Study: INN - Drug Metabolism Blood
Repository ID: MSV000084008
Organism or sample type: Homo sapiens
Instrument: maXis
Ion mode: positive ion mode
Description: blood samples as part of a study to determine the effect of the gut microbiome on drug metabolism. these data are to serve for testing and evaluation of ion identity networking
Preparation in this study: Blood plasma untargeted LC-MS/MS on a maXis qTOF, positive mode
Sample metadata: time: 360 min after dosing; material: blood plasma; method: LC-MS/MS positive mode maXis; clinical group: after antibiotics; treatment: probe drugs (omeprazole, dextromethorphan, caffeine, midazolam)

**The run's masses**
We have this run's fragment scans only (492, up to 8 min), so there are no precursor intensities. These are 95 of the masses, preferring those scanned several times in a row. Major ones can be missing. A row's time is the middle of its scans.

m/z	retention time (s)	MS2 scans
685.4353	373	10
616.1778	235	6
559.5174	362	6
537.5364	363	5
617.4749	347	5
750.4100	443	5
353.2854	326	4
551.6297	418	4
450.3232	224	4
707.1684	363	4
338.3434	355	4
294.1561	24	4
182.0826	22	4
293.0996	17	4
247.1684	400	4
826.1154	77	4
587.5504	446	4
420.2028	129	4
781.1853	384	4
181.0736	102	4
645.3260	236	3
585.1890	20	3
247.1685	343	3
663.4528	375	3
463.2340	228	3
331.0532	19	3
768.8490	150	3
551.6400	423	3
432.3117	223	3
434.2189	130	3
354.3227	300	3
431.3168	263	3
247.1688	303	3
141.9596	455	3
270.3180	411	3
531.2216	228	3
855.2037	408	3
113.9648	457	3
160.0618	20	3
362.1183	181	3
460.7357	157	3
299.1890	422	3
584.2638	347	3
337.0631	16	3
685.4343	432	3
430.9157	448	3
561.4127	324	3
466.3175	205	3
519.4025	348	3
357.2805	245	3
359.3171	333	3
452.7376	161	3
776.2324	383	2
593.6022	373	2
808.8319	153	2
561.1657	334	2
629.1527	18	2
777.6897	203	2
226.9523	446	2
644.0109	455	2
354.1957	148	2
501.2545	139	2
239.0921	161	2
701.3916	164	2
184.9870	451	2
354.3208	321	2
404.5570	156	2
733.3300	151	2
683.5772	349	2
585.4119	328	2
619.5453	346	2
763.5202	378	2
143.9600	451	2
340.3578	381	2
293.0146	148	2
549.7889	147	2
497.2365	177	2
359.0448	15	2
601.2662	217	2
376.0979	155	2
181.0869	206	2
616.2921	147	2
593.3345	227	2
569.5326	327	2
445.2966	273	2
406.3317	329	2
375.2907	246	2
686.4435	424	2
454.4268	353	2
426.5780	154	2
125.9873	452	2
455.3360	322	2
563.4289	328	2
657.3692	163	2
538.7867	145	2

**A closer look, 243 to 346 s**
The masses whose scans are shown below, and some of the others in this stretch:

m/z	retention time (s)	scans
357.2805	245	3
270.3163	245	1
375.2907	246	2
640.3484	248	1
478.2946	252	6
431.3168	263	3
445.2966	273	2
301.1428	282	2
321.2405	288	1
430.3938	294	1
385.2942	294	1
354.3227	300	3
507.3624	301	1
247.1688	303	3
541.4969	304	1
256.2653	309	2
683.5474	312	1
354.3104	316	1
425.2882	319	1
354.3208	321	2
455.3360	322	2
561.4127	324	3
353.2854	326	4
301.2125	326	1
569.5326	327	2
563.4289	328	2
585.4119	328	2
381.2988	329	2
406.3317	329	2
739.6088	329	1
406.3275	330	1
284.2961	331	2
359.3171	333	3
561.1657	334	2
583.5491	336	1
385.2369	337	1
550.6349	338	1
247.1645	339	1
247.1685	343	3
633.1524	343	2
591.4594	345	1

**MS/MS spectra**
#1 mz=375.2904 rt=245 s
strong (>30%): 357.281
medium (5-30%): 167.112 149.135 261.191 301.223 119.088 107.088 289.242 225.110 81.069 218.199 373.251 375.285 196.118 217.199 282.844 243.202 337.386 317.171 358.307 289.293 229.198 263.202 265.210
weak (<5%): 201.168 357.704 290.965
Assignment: Ion formula C24H39O3+; adduct and structure open. Class: Steroids and steroid derivatives.
Assigned peaks: 81.069 C6H9+; 229.198 C17H25+; 263.202 C17H27O2+; 357.281 C24H37O2+ (loss of H2O); 375.285 C24H39O3+ (precursor)

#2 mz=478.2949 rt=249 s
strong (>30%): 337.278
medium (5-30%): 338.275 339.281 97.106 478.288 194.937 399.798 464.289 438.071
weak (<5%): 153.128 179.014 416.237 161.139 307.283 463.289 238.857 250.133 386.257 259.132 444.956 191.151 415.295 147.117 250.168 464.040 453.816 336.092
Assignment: LPE 18:2, C23H44NO7P, [M+H]+; lysophosphatidylethanolamine by its class-specific fragments.
Assigned peaks: 153.128 C10H17O+; 478.288 C23H45NO7P+ (precursor)

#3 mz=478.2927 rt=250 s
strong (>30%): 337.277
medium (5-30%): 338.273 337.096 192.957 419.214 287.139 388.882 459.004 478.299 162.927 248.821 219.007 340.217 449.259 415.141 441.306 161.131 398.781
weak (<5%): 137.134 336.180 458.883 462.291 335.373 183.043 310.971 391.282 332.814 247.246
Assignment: [M+H]+ of LPE 18:2, C23H44NO7P (rule-based lipid annotation).
Assigned peaks: 137.134 C10H17+; 161.131 C12H17+; 287.139 C14H24O4P+; 337.277 C21H37O3+

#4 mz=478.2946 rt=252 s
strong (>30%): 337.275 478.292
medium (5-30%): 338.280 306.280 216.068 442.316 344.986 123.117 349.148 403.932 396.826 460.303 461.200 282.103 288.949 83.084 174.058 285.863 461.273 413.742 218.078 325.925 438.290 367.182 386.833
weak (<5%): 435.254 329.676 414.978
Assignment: lysophosphatidylethanolamine; LPE 18:2; C23H44NO7P; [M+H]+.
Assigned peaks: 83.084 C6H11+; 123.117 C9H15+; 216.068 C12H10NO3+; 218.078 C5H17NO6P+; 306.280 C20H36NO+; 337.275 C21H37O3+; 435.254 C21H40O7P+ (loss of C2H5N); 478.292 C23H45NO7P+ (precursor)

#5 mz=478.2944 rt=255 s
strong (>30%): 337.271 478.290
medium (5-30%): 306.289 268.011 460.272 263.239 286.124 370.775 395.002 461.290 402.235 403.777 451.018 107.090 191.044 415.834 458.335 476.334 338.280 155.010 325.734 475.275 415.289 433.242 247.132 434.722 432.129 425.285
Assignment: LPE 18:2, C23H44NO7P, [M+H]+; lysophosphatidylethanolamine by its class-specific fragments.
Assigned peaks: 155.010 C3H8O5P+; 247.132 C15H19O3+; 263.239 C18H31O+; 337.271 C21H37O3+; 338.280 C17H41NO3P+; 478.290 C23H45NO7P+ (precursor)

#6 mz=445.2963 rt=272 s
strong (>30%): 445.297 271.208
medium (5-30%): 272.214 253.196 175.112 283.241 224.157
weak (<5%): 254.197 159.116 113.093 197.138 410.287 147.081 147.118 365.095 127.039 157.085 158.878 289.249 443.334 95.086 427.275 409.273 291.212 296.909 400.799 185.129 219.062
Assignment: Likely formula C27H40O5 ([M+H]+, ion C27H41O5+). Class: Steroids and steroid derivatives.
Assigned peaks: 127.039 C6H7O3+; 147.081 C10H11O+; 147.118 C11H15+; 159.116 C12H15+; 175.112 C12H15O+; 253.196 C19H25+; 271.208 C19H27O+; 283.241 C21H31+; 445.297 C27H41O5+ (precursor)

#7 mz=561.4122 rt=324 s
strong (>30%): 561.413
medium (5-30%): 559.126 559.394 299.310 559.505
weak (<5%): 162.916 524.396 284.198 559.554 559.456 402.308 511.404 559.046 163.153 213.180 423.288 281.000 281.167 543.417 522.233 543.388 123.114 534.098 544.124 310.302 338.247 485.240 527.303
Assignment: Ion formula probably C32H58NaO6+. A better scan would help confirm this.

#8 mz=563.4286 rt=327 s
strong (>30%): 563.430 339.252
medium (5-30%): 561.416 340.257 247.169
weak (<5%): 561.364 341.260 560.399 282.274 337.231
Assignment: Ion formula probably C32H60NaO6+.

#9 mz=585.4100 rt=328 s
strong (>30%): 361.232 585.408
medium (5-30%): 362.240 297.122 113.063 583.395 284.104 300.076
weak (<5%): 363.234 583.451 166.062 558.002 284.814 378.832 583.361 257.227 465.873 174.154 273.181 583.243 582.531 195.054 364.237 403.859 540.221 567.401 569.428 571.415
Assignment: Candidate ion formulas, none certain: C31H57N2O8+, score 0.61. The first would be C31H56N2O8 as [M+H]+. Assuming C31H57N2O8+: assigned product ions: 361.232 C17H33N2O6+, 297.122 C17H17N2O3+. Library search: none.

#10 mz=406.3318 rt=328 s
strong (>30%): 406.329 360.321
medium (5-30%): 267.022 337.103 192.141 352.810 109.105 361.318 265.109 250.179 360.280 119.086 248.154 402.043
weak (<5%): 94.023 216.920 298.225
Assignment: Ion formula probably C25H44NO3+. A better scan would help confirm this.

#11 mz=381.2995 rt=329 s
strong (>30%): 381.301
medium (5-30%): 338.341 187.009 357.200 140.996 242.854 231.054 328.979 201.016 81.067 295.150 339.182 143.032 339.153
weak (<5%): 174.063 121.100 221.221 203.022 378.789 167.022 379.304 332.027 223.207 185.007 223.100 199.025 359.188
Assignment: Ion formula C21H42NaO4+; adduct and structure open. Another ion of the same compound would help confirm this.

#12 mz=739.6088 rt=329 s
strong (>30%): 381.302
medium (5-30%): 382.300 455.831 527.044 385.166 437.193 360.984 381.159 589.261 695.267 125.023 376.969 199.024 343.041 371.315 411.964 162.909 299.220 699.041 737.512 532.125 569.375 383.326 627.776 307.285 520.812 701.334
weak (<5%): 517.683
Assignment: Ion formula C42H84NaO8+; adduct and structure open. A better scan would help confirm this.
Assigned peaks: 371.315 C22H43O4+

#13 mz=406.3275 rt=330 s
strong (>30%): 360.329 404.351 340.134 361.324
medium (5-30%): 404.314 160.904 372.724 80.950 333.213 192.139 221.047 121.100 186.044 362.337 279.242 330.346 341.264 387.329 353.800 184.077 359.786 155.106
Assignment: Ion formula probably C25H44NO3+. A better scan would help confirm this.

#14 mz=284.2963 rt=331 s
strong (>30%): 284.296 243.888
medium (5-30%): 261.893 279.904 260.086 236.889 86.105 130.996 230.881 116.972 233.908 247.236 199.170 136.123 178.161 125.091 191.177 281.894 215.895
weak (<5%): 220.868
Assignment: Ion formula probably C18H38NO+. A better scan would help confirm this.

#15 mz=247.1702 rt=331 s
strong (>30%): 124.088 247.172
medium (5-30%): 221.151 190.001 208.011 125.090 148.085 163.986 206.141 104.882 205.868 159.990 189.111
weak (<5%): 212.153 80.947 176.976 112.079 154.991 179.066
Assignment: Ion formula probably C16H23O2+.

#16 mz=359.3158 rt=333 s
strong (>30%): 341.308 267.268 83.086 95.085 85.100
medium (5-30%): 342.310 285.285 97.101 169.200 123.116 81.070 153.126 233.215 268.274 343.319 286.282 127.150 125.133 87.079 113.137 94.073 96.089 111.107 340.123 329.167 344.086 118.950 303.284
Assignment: Probably MG 18:0, C21H42O4, as [M+H]+.
Assigned peaks: 81.070 C6H9+; 83.086 C6H11+; 85.100 C6H13+; 87.079 C5H11O+; 95.085 C7H11+; 97.101 C7H13+; 123.116 C9H15+; 125.133 C9H17+; 127.150 C9H19+; 153.126 C10H17O+; 267.268 C18H35O+ (loss of C3H8O3); 341.308 C21H41O3+ (loss of H2O)

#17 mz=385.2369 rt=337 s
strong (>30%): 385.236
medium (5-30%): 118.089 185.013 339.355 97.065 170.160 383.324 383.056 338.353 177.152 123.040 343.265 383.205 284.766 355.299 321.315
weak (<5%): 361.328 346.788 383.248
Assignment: Ion formula probably C22H34NaO4+. A better scan would help confirm this.

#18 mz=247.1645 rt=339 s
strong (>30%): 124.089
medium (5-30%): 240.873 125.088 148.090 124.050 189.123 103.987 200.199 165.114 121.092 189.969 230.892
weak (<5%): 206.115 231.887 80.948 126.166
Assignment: Ion formula C12H19N6+; adduct and structure open. A better scan would help confirm this.
Assigned peaks: 124.089 C6H10N3+; 165.114 C8H13N4+ (loss of C4H6N2)

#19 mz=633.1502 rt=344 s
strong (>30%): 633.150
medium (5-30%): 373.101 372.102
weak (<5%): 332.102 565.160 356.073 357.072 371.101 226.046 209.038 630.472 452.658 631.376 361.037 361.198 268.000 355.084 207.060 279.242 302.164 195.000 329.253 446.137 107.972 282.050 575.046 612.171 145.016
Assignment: Ion formula probably C27H30NaO16+. Another ion of the same compound would help confirm this.
Assigned peaks: 357.072 C20H14NaO5+; 565.160 C26H29O14+ (loss of CHNaO2); 633.150 C27H30NaO16+ (precursor)

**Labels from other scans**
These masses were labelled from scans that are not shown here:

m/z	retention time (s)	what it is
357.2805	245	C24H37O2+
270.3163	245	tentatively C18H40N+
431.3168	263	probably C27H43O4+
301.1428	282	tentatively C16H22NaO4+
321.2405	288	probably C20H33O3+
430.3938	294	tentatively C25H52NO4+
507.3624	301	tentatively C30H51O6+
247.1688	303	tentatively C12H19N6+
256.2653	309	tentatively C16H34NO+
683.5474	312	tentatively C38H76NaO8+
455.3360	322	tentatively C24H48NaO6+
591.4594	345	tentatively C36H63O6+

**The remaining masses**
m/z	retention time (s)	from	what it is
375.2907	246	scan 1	C24H39O3+
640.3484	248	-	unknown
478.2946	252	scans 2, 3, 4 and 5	LPE 18:2, C23H44NO7P [M+H]+
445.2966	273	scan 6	probably C27H40O5 [M+H]+
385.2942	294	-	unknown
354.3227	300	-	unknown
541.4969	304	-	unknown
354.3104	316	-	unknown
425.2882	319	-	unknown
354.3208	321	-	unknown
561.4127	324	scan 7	tentatively C32H58NaO6+
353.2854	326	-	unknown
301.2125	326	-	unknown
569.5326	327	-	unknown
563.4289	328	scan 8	tentatively C32H60NaO6+
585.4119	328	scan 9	unknown
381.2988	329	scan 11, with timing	probably [M+Na]+ of the molecule that gives 359.3171 (likely MG 18:0)
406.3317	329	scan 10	tentatively C25H44NO3+
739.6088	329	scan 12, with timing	probably [2M+Na]+ of the molecule that gives 359.3171 (likely MG 18:0)
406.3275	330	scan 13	tentatively C25H44NO3+
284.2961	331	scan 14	tentatively C18H38NO+
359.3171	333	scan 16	likely MG 18:0, C21H42O4 [M+H]+
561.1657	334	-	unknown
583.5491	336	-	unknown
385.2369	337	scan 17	tentatively C22H34NaO4+
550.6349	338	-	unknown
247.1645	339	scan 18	probably C12H19N6+
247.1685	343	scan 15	tentatively C16H23O2+
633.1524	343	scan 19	tentatively C27H30NaO16+

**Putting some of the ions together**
- At 333 s, 3 masses probably come from one molecule, likely MG 18:0 (C21H42O4): 359.3171 [M+H]+, 381.2988 [M+Na]+ and 739.6088 [2M+Na]+.